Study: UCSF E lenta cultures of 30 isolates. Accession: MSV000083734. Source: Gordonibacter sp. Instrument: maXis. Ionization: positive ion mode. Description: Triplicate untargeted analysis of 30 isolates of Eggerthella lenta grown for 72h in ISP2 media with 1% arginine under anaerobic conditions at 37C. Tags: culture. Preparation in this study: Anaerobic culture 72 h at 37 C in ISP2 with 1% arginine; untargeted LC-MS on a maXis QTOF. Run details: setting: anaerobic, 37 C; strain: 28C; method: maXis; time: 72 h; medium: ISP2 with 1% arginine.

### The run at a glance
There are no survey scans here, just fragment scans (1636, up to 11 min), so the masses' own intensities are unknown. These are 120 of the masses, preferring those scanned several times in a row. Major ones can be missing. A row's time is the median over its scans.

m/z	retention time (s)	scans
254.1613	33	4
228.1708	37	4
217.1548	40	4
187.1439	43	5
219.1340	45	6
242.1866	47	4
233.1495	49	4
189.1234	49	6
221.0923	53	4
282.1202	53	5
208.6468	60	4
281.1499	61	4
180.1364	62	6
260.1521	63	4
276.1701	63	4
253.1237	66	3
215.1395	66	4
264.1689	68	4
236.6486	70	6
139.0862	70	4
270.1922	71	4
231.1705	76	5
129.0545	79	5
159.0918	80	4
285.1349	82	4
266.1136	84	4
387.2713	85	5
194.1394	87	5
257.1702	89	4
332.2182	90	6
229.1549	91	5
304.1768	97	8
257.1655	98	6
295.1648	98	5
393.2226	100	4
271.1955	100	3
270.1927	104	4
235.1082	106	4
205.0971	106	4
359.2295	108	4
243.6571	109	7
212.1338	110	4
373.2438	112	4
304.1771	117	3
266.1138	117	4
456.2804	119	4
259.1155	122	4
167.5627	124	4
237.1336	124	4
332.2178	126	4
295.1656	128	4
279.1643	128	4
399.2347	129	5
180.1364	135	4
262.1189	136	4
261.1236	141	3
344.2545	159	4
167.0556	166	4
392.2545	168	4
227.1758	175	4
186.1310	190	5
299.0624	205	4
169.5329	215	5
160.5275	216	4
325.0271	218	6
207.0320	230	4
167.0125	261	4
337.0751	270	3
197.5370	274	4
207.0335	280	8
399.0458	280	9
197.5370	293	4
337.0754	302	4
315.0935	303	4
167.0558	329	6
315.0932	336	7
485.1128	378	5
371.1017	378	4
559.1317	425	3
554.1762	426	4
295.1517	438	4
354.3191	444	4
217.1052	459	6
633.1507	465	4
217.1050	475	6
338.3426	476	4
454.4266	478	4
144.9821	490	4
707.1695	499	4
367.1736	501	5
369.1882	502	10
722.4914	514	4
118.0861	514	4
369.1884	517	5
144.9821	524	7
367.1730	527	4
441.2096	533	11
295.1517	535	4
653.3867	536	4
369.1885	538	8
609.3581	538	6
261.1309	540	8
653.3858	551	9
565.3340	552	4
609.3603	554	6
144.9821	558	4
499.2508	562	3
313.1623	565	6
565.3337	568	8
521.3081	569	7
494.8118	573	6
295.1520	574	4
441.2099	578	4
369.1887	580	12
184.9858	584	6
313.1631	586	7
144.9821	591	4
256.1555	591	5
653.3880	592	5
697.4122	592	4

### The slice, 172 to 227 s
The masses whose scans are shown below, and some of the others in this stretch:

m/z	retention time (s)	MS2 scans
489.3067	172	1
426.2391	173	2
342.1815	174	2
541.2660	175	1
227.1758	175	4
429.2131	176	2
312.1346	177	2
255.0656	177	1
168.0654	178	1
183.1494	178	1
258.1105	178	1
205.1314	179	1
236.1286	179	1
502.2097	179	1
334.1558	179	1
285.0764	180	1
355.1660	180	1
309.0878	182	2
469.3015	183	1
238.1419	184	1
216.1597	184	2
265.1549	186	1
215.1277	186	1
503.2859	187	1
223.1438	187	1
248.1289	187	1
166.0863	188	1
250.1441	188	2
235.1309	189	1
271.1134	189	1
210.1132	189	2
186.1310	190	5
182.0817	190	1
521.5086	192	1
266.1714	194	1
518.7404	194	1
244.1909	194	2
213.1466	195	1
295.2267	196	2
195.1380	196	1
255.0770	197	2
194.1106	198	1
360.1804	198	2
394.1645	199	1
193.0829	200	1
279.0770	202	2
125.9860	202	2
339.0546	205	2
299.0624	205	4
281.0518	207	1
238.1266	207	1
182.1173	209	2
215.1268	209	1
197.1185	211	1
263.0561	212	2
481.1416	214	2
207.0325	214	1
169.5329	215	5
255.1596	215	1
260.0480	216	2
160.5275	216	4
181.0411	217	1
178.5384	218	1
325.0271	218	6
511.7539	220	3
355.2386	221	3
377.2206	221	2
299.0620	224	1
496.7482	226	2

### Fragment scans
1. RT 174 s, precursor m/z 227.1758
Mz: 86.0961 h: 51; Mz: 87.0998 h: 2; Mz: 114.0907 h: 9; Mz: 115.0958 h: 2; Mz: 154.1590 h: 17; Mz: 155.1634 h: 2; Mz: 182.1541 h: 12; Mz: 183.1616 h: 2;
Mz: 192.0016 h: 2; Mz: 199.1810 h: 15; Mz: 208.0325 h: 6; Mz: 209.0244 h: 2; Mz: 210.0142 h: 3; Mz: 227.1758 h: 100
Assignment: Ion C12H23N2O2+, likely [M+H]+ of C12H22N2O2; structure open. Likely class: Carboxylic acids and derivatives.
Chance of each structure for C12H22N2O2 [M+H]+: Cyclo(L-leucyl-leucyl), CC(C)CC1NC(=O)C(CC(C)C)NC1=O: 51%; Cyclo-(Leu-Ile), CCC(C)C1N=C(O)C(CC(C)C)N=C1O: 4%; other: 45%
Peaks: 227.1758 precursor; 199.1810 C11H23N2O+; 182.1541 C11H20NO+; 154.1590 C10H20N+; 114.0907 C6H12NO+; 86.0961 C5H12N+

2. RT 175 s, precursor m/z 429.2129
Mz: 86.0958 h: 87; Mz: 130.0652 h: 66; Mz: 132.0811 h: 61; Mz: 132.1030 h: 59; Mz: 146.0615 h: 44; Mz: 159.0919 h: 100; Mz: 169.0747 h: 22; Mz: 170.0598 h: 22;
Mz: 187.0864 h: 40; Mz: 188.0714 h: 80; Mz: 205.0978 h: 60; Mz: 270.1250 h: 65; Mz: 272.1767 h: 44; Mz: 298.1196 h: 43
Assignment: Ion C22H29N4O5+, likely [M+H]+ of C22H28N4O5; structure open.
Peaks: 298.1196 C16H16N3O3+; 272.1767 C16H22N3O+; 270.1250 C15H16N3O2+; 205.0978 C11H13N2O2+; 188.0714 C11H10NO2+; 187.0864 C11H11N2O+; 170.0598 C11H8NO+; 169.0747 C8H11NO3+•; 159.0919 C10H11N2+; 132.1030 C6H14NO2+; 132.0811 C9H10N+; 130.0652 C9H8N+; 86.0958 C5H12N+

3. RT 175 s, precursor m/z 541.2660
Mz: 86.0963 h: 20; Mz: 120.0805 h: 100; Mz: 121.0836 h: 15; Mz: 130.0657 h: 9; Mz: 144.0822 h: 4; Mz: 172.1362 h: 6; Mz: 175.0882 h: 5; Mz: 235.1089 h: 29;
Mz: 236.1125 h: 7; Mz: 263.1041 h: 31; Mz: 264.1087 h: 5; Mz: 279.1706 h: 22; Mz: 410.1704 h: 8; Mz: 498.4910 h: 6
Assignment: Ion C28H37N4O7+, likely [M+H]+ of C28H36N4O7; structure open. Likely class: Polypeptides.
Peaks: 410.1704 C22H24N3O5+; 279.1706 C15H23N2O3+; 263.1041 C13H15N2O4+; 235.1089 C12H15N2O3+; 130.0657 C9H8N+; 120.0805 C8H10N+; 86.0963 C5H12N+

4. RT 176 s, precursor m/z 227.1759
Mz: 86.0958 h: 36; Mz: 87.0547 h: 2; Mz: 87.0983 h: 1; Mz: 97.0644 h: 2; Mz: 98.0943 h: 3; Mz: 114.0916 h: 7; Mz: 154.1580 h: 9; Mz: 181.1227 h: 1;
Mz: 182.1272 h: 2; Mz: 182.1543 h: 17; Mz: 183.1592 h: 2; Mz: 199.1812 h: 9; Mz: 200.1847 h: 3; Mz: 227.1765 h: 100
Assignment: Ion C12H23N2O2+, likely [M+H]+ of C12H22N2O2; structure open. Likely class: Carboxylic acids and derivatives.
Chance of each structure for C12H22N2O2 [M+H]+: Cyclo(L-leucyl-leucyl), CC(C)CC1NC(=O)C(CC(C)C)NC1=O: 51%; Cyclo-(Leu-Ile), CCC(C)C1N=C(O)C(CC(C)C)N=C1O: 4%; other: 45%
Peaks: 227.1765 precursor; 199.1812 C11H23N2O+; 182.1543 C11H20NO+; 181.1227 C11H17O2+; 114.0916 C6H12NO+; 97.0644 C6H9O+; 87.0547 C3H7N2O+; 86.0958 C5H12N+

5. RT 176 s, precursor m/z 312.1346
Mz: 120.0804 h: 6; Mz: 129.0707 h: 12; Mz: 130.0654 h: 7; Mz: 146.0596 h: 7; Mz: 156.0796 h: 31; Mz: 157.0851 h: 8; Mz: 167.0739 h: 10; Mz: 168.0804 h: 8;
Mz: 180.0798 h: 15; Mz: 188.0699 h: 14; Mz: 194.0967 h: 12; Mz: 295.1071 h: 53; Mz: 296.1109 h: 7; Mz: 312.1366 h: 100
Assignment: Composition C17H18N3O3+; not identified further.
Peaks: 312.1366 precursor; 295.1071 C17H15N2O3+; 194.0967 C14H12N+; 188.0699 C11H10NO2+; 168.0804 C12H10N+; 167.0739 C12H9N+•; 146.0596 C9H8NO+; 130.0654 C9H8N+; 129.0707 C10H9+; 120.0804 C8H10N+

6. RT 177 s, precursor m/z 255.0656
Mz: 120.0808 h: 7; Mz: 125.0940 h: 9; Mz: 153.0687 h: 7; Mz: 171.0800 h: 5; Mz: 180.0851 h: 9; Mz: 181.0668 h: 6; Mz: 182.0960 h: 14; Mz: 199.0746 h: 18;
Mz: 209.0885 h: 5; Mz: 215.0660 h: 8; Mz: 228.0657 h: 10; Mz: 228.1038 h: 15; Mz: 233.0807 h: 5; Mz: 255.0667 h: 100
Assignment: Fragments with one fitting formula: 120.0808 C8H10N+. Often a marker: 120.0808 (phenylalanine immonium); isomers are possible. Formula: undetermined. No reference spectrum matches.

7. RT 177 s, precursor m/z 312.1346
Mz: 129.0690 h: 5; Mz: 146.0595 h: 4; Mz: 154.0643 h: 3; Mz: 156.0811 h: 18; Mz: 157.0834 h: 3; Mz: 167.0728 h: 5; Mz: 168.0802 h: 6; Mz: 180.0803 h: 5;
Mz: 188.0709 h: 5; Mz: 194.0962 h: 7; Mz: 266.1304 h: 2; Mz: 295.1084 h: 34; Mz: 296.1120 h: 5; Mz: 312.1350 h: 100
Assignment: Composition C17H18N3O3+; not identified further.
Peaks: 312.1350 precursor; 295.1084 C17H15N2O3+; 266.1304 C16H16N3O+; 194.0962 C14H12N+; 188.0709 C11H10NO2+; 180.0803 C13H10N+; 168.0802 C12H10N+; 167.0728 C12H9N+•; 156.0811 C11H10N+; 146.0595 C9H8NO+

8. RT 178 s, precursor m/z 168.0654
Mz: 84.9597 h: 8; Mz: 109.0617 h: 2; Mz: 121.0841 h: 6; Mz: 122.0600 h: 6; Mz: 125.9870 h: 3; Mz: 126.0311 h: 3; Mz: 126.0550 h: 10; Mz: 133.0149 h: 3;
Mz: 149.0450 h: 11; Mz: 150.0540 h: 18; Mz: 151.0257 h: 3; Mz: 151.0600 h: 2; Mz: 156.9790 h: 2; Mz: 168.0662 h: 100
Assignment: Composition C8H10NO3+; not identified further. A better scan would help confirm this.

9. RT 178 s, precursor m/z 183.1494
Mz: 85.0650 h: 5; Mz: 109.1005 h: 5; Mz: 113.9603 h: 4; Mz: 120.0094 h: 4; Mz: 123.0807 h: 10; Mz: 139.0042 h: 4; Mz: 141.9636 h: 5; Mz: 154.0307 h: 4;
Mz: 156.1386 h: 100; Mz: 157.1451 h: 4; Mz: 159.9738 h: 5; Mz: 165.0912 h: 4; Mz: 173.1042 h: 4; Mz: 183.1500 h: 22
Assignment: Ion C10H19N2O+, likely [M+H]+ of C10H18N2O; structure open.
Peaks: 183.1500 precursor; 156.1386 C9H18NO+; 123.0807 C8H11O+; 109.1005 C8H13+; 85.0650 C5H9O+

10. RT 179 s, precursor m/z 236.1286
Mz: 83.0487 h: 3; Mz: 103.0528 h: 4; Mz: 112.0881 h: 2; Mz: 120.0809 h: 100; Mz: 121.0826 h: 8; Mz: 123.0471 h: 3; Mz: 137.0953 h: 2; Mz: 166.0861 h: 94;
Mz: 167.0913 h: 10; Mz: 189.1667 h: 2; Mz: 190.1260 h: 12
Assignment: Putatively Phe-C4:0 (C13H17NO3, [M+H]+): CCCC(=O)NC(Cc1ccccc1)C(=O)O.
Peaks: 166.0861 C9H12NO2+; 120.0809 C8H10N+ phenylalanine immonium

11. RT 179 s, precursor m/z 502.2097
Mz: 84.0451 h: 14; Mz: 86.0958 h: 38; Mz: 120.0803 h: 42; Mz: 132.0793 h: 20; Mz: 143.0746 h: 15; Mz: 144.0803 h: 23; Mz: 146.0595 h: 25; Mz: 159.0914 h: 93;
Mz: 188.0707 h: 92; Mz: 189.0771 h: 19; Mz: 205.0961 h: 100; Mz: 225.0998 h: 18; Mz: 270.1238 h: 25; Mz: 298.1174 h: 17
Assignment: Ion C27H28N5O5+, likely [M+H]+ of C27H27N5O5; structure open. Likely class: Carboxylic acids and derivatives.
Chance of each structure for C27H27N5O5 [M+H]+: O=C1CCC(C(=O)NC(Cc2c[nH]c3ccccc23)C(=O)NC(Cc2c[nH]c3ccccc23)C(=O)O)N1 (in silico): 14%; other: 86%
Peaks: 298.1174 C16H16N3O3+; 270.1238 C15H16N3O2+; 188.0707 C11H10NO2+; 159.0914 C10H11N2+; 146.0595 C9H8NO+; 144.0803 C10H10N+; 120.0803 C8H10N+; 86.0958 C5H12N+; 84.0451 C4H6NO+

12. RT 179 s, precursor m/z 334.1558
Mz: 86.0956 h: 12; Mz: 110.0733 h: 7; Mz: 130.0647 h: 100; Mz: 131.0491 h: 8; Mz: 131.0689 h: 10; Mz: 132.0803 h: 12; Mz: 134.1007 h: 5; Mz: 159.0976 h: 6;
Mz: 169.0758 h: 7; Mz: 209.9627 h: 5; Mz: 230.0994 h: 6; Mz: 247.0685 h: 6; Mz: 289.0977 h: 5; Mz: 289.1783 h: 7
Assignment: Ion C20H20N3O2+, likely [M+H]+ of C20H19N3O2; structure open.
Peaks: 289.0977 C18H13N2O2+; 169.0758 C11H9N2+; 132.0803 C9H10N+; 131.0491 C9H7O+; 130.0647 C9H8N+; 86.0956 C5H12N+

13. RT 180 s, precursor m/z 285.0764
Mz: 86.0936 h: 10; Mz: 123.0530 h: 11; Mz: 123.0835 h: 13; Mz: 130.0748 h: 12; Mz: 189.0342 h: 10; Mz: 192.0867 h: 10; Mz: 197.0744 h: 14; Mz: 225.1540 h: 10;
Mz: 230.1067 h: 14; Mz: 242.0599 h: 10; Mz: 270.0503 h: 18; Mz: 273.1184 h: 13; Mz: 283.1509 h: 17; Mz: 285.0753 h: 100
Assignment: Ion formula probably C16H13O5+.

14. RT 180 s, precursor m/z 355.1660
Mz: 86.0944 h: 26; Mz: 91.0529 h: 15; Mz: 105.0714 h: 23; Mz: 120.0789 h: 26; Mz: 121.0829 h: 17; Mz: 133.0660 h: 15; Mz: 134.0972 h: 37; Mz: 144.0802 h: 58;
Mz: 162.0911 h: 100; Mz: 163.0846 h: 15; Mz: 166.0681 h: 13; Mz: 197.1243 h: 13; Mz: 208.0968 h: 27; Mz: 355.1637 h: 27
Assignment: Ion C20H23N2O4+, likely [M+H]+ of C20H22N2O4; structure open.
Chance of each structure for C20H22N2O4 [M+H]+: CC(=O)NC(Cc1ccccc1)C(=O)NC(Cc1ccccc1)C(=O)O: 14%; other: 86%
Peaks: 355.1637 precursor; 208.0968 C11H14NO3+; 162.0911 C10H12NO+; 144.0802 C10H10N+; 134.0972 C9H12N+; 133.0660 C9H9O+

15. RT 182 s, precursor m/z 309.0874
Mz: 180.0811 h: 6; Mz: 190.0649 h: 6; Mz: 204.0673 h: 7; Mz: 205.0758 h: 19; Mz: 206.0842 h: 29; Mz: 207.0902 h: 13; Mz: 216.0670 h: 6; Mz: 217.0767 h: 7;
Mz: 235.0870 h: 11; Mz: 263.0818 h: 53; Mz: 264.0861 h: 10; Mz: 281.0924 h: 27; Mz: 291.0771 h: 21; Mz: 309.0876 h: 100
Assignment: Tentatively Flazin, O=C(O)c1cc2c([nH]c3ccccc32)c(-c2ccc(CO)o2)n1 (C17H12N2O4, [M+H]+).
Chance of each structure for C17H12N2O4 [M+H]+: Flazin, O=C(O)c1cc2c([nH]c3ccccc32)c(-c2ccc(CO)o2)n1: 50%; O=C1c2ncccc2-c2[nH]c(=O)c3cc(CO)c(CO)cc3c21: 3%; other: 47%
Peaks: 309.0876 precursor; 291.0771 C17H11N2O3+; 281.0924 C16H13N2O3+; 263.0818 C16H11N2O2+; 235.0870 C15H11N2O+; 217.0767 C15H9N2+; 216.0670 C12H10NO3+; 206.0842 C14H10N2+•; 205.0758 C14H9N2+; 204.0673 C14H8N2+•; 190.0649 C14H8N+; 180.0811 C13H10N+

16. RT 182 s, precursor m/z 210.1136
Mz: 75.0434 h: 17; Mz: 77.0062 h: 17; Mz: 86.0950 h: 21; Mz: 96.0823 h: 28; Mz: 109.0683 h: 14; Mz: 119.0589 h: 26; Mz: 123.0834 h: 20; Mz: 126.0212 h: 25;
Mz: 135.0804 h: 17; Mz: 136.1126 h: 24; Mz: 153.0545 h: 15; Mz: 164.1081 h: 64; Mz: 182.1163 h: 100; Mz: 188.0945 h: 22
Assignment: Ion formula probably C11H16NO3+.

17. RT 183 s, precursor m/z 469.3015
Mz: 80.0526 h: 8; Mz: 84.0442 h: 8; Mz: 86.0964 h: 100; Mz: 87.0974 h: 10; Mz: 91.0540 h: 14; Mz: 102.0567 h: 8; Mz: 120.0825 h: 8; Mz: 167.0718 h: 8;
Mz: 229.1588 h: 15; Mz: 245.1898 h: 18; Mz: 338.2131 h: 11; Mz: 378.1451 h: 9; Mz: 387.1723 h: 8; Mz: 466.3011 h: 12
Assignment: Fragments with one fitting formula: 91.0540 C7H7+, 86.0964 C5H12N+, 84.0442 C4H6NO+. Often a marker: 86.0964 (leucine or isoleucine immonium); isomers are possible. Formula: undetermined. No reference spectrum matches.

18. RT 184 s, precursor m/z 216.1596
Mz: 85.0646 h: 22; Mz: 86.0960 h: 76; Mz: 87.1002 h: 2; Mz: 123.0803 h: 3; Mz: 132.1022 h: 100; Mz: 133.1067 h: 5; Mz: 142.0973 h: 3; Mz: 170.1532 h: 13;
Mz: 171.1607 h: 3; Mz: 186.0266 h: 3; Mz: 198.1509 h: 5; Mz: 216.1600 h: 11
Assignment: Ion C11H22NO3+, likely [M+H]+ of C11H21NO3; structure open. Likely class: Carboxylic acids and derivatives.
Chance of each structure for C11H21NO3 [M+H]+: 4-methyl-2-(3-methylbutanoylamino)pentanoic acid, CC(C)CC(=O)NC(CC(C)C)C(=O)O (in silico): 5%; 4-methyl-2-(2-methylbutanoylamino)pentanoic acid, CCC(C)C(=O)NC(CC(C)C)C(=O)O: 5%; other: 90%
Peaks: 216.1600 precursor; 170.1532 C10H20NO+; 132.1022 C6H14NO2+; 86.0960 C5H12N+; 85.0646 C5H9O+

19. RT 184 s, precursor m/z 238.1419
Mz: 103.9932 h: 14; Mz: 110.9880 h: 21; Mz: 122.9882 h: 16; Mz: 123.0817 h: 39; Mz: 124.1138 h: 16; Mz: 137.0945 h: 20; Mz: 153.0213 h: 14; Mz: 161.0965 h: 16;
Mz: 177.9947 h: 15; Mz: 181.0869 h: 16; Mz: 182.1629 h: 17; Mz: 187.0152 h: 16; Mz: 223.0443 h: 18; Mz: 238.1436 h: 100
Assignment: Elutes with scan 18, and the two masses fit one molecule, C11H21NO3, as [M+H]+ there and [M+Na]+ here. Without that clue: Formula: undetermined. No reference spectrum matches.

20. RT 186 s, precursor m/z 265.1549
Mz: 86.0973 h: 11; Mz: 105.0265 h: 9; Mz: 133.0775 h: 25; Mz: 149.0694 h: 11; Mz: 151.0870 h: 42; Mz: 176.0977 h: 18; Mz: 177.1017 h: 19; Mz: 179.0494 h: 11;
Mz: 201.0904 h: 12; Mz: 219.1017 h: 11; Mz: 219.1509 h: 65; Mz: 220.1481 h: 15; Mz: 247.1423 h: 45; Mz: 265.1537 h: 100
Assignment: Ion formula probably C14H21N2O3+.

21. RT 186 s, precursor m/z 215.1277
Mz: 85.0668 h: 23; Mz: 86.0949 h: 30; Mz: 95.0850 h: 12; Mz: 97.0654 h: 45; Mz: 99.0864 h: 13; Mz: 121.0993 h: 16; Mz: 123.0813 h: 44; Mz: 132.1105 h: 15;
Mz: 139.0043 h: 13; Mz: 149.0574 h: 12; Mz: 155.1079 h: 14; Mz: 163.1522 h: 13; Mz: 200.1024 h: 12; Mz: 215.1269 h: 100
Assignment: Fragments with one fitting formula: 155.1079 C9H15O2+, 123.0813 C8H11O+, 97.0654 C6H9O+, 95.0850 C7H11+. Formula: undetermined. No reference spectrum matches.

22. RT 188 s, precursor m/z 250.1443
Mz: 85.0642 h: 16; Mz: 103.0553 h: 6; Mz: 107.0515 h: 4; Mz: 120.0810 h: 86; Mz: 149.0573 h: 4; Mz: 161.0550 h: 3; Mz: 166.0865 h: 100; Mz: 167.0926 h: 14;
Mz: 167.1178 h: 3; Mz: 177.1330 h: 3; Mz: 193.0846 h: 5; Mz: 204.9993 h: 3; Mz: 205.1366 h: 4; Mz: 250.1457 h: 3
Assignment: Composition C14H20NO3+; not identified further. Likely class: Carboxylic acids and derivatives.
Peaks: 250.1457 precursor; 166.0865 C9H12NO2+; 120.0810 C8H10N+; 103.0553 C8H7+; 85.0642 C5H9O+

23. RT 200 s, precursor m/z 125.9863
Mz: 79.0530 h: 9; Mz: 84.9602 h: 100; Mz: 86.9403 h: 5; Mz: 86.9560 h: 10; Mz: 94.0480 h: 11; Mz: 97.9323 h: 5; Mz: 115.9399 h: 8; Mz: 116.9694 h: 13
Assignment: Reads as inorganic or metal-containing ion.

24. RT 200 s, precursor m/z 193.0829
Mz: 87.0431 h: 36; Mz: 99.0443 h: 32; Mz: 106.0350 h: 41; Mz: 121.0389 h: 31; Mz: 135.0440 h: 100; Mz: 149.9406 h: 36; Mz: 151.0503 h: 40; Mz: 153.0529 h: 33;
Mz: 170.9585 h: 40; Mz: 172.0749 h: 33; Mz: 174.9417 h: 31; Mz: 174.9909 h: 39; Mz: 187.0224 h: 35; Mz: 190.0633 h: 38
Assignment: Ion formula probably C9H14NaO3+. A better scan would help confirm this. Some main peaks are unassigned, so the spectrum may be mixed.

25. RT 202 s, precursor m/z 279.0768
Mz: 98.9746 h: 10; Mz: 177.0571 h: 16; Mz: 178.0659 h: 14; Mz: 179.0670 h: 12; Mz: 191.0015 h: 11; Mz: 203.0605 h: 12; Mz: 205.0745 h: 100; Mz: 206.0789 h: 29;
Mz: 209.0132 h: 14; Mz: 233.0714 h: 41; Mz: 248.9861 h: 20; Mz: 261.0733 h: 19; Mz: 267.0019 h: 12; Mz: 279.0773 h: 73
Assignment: Ion C16H11N2O3+, likely [M+H]+ of C16H10N2O3; structure open.

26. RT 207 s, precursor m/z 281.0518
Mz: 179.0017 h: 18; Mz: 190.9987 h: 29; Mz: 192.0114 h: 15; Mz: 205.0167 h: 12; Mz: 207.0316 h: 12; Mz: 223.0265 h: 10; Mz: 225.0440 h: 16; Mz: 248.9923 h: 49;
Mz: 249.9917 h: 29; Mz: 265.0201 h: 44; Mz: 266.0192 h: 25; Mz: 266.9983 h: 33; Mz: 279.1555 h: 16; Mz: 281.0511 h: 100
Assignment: Formula: undetermined. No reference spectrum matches.

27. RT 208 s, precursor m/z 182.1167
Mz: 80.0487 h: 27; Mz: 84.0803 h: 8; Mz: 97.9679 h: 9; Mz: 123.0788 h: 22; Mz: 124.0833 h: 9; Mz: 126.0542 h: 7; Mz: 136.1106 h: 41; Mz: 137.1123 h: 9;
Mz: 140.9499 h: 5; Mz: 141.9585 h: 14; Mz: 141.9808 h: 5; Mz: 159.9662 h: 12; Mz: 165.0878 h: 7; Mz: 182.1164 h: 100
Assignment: Composition C10H16NO2+; not identified further. A better scan would help confirm this.

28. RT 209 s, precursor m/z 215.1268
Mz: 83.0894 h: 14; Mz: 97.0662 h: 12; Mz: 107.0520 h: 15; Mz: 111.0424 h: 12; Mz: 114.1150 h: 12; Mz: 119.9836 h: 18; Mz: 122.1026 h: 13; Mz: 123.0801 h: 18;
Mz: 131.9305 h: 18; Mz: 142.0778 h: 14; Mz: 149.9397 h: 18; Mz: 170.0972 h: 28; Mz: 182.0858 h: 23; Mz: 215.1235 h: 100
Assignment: Formula: undetermined. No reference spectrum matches.

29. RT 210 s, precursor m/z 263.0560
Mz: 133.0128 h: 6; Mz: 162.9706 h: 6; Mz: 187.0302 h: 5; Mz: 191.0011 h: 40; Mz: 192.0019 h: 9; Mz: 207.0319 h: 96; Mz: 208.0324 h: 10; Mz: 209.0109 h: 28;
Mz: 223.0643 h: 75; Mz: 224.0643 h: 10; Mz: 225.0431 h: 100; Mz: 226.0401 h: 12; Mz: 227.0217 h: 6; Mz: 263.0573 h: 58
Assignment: Reads as siloxane background ion.

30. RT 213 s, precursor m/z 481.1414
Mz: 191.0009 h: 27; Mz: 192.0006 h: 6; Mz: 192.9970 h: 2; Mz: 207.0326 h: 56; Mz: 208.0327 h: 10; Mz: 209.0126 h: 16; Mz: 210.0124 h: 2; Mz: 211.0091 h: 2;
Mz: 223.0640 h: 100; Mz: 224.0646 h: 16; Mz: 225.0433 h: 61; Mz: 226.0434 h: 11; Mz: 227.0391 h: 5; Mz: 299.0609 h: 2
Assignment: Reads as siloxane background ion.

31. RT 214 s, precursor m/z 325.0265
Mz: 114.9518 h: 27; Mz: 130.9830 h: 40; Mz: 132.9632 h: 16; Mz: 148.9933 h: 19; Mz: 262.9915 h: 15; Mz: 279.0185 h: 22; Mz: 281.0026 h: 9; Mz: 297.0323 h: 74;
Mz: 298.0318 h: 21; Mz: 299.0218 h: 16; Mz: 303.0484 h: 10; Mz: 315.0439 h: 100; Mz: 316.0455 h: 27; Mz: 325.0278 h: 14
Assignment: Probably not a sample metabolite as such: calcium adduct ion, CaC9H17O8S+.

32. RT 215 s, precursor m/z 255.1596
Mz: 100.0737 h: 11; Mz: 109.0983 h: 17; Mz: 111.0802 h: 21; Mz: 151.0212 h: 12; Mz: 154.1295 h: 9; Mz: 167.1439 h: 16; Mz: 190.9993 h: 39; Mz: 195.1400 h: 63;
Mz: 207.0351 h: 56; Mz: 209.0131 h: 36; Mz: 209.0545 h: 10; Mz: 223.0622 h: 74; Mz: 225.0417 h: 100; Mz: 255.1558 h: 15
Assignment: Ion formula probably C14H23O4+. A better scan would help confirm this. Some main peaks are unassigned, so the spectrum may be mixed.

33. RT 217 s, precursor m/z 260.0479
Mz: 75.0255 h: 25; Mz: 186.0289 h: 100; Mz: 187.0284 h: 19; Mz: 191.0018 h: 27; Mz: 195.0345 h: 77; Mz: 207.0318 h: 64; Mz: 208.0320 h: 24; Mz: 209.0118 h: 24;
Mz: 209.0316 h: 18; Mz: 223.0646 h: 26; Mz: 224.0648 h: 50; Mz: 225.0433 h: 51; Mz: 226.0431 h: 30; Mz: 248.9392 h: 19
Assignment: Reads as metal adduct ion.

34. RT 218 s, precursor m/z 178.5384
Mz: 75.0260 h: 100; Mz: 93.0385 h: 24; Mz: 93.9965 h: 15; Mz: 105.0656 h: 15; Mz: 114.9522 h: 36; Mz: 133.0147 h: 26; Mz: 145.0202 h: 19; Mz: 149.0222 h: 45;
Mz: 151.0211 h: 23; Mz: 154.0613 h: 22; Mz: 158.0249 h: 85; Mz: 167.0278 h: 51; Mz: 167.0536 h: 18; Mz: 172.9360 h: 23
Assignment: Formula: undetermined. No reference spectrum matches.

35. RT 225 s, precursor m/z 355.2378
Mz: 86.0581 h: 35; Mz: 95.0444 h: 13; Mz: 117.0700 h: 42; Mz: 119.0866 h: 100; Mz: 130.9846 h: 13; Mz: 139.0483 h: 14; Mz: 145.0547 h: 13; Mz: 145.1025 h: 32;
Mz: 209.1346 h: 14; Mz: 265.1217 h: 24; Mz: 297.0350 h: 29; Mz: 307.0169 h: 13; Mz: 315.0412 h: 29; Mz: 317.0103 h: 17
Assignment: Ion formula probably C22H31N2O2+. A better scan would help confirm this. Some main peaks are unassigned, so the spectrum may be mixed.

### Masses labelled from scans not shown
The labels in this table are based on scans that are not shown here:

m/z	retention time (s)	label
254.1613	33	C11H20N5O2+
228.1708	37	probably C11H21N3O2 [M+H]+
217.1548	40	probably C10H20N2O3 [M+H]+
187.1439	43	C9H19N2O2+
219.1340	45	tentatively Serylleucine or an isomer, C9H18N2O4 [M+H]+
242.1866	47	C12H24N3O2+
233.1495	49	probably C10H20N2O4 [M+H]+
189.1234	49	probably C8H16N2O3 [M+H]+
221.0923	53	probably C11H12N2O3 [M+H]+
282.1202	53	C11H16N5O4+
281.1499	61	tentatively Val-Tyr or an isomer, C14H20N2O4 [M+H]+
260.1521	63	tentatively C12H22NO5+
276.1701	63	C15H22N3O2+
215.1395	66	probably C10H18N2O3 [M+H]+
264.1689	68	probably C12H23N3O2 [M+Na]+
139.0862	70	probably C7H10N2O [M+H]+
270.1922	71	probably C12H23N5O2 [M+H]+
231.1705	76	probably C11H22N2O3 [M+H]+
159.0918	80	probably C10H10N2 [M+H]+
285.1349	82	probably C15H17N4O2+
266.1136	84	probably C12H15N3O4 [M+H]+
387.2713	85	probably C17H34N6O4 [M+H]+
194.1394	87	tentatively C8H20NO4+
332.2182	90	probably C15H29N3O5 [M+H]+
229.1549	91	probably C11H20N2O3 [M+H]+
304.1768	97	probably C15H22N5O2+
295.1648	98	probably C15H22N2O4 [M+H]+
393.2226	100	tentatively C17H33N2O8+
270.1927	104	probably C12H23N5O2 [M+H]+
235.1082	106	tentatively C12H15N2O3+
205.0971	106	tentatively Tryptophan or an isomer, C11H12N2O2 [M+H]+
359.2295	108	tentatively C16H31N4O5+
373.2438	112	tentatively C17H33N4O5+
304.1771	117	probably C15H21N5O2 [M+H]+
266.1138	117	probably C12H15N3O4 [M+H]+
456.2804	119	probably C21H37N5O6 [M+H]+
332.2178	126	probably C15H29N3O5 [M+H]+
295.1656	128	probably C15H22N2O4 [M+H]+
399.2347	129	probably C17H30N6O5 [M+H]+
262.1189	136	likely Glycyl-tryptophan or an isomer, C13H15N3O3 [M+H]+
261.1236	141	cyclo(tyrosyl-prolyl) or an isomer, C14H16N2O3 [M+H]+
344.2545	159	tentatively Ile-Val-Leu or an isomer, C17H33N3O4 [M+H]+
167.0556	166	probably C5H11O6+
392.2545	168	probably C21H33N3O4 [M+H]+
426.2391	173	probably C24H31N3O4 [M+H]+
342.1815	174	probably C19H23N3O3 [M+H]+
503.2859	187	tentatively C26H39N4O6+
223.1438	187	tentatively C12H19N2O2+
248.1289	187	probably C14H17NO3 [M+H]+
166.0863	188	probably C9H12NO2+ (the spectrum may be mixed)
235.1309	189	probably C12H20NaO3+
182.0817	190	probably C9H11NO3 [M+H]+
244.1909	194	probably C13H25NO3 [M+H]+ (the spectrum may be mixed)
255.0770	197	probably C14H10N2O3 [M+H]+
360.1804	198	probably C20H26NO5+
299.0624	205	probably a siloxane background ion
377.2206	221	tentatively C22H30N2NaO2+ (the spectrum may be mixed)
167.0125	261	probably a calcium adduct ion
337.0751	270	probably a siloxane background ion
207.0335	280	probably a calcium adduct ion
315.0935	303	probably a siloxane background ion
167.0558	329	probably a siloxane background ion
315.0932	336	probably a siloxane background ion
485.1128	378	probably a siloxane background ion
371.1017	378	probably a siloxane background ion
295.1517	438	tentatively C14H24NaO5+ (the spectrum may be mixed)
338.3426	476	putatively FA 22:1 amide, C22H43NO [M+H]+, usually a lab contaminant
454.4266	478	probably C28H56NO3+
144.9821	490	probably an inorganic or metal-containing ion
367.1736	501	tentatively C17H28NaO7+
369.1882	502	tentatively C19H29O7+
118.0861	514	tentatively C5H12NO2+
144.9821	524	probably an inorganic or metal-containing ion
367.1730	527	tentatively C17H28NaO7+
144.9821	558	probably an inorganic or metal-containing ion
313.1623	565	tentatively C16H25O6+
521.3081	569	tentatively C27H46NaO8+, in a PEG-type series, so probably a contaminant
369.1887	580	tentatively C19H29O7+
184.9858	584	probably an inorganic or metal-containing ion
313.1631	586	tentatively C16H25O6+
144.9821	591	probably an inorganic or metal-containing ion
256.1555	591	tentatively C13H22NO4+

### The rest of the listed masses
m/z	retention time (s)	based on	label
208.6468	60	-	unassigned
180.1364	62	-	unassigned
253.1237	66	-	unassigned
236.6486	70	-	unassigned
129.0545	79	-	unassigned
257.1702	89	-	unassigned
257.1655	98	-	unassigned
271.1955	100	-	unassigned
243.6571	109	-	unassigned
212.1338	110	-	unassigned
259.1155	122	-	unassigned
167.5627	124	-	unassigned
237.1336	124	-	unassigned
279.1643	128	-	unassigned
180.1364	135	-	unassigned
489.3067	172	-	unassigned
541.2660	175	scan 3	probably C28H36N4O7 [M+H]+
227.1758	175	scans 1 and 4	probably C12H22N2O2 [M+H]+
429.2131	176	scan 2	probably C22H28N4O5 [M+H]+
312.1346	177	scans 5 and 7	C17H18N3O3+
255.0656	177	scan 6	unassigned
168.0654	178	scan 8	probably C8H10NO3+
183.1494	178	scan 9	probably C10H18N2O [M+H]+
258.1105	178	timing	probably [M+Na]+ of the molecule that gives 236.1286 (putatively Phe-C4:0)
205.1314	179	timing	probably [M+Na]+ of the molecule that gives 183.1494 (C10H18N2O)
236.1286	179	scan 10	putatively Phe-C4:0, C13H17NO3 [M+H]+
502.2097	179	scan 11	probably C27H27N5O5 [M+H]+
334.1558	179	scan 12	probably C20H19N3O2 [M+H]+
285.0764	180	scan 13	tentatively C16H13O5+
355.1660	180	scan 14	probably C20H22N2O4 [M+H]+
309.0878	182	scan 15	tentatively Flazin, C17H12N2O4 [M+H]+
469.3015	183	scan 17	unassigned
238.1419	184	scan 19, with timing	probably [M+Na]+ of the molecule that gives 216.1597 (C11H21NO3)
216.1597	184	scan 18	probably C11H21NO3 [M+H]+
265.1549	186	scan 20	tentatively C14H21N2O3+
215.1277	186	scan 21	unassigned
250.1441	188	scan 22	C14H20NO3+
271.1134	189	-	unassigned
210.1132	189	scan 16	tentatively C11H16NO3+
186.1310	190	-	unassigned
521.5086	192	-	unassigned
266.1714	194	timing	probably [M+Na]+ of the molecule that gives 244.1909 (C13H25NO3)
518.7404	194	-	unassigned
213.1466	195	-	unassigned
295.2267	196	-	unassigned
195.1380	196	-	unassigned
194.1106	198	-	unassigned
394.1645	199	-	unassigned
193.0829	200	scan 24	tentatively C9H14NaO3+ (the spectrum may be mixed)
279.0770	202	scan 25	probably C16H10N2O3 [M+H]+
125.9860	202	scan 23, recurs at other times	probably an inorganic or metal-containing ion (perhaps background, or a peak's tail)
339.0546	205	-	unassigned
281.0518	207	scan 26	unassigned
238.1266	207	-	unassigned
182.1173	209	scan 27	probably C10H16NO2+
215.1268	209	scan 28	unassigned
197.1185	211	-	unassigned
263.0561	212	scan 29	probably a siloxane background ion
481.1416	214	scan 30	probably a siloxane background ion
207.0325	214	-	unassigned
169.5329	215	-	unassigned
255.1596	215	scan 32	tentatively C14H23O4+ (the spectrum may be mixed)
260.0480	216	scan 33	probably a metal adduct ion
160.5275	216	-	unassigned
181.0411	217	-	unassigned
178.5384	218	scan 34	unassigned
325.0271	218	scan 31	probably a calcium adduct ion
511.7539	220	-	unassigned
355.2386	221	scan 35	tentatively C22H31N2O2+ (the spectrum may be mixed)
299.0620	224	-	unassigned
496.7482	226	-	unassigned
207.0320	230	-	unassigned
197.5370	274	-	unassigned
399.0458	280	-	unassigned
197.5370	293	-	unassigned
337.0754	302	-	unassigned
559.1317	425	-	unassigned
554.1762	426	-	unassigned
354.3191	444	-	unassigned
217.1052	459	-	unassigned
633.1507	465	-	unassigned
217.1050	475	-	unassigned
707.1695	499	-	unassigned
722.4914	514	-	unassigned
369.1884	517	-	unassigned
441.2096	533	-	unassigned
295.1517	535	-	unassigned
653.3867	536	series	likely a PEG-type polymer or detergent, one of a series with steps of C2H4O
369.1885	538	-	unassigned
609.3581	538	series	likely a PEG-type polymer or detergent, one of a series with steps of C2H4O
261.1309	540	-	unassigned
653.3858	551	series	likely a PEG-type polymer or detergent, one of a series with steps of C2H4O
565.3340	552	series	likely a PEG-type polymer or detergent, one of a series with steps of C2H4O
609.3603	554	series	likely a PEG-type polymer or detergent, one of a series with steps of C2H4O
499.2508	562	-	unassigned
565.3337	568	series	likely a PEG-type polymer or detergent, one of a series with steps of C2H4O
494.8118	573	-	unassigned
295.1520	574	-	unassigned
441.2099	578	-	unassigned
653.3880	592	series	likely a PEG-type polymer or detergent, one of a series with steps of C2H4O
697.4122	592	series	likely a PEG-type polymer or detergent, one of a series with steps of C2H4O

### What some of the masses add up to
- At 178 s, 2 masses probably come from one molecule, C10H18N2O: 183.1494 [M+H]+ and 205.1314 [M+Na]+.
- At 179 s, 2 masses probably come from one molecule, putatively Phe-C4:0 (C13H17NO3): 236.1286 [M+H]+ and 258.1105 [M+Na]+.
- At 184 s, 2 masses probably come from one molecule, C11H21NO3: 216.1597 [M+H]+ and 238.1419 [M+Na]+.
- At 194 s, 2 masses probably come from one molecule, C13H25NO3: 244.1909 [M+H]+ and 266.1714 [M+Na]+.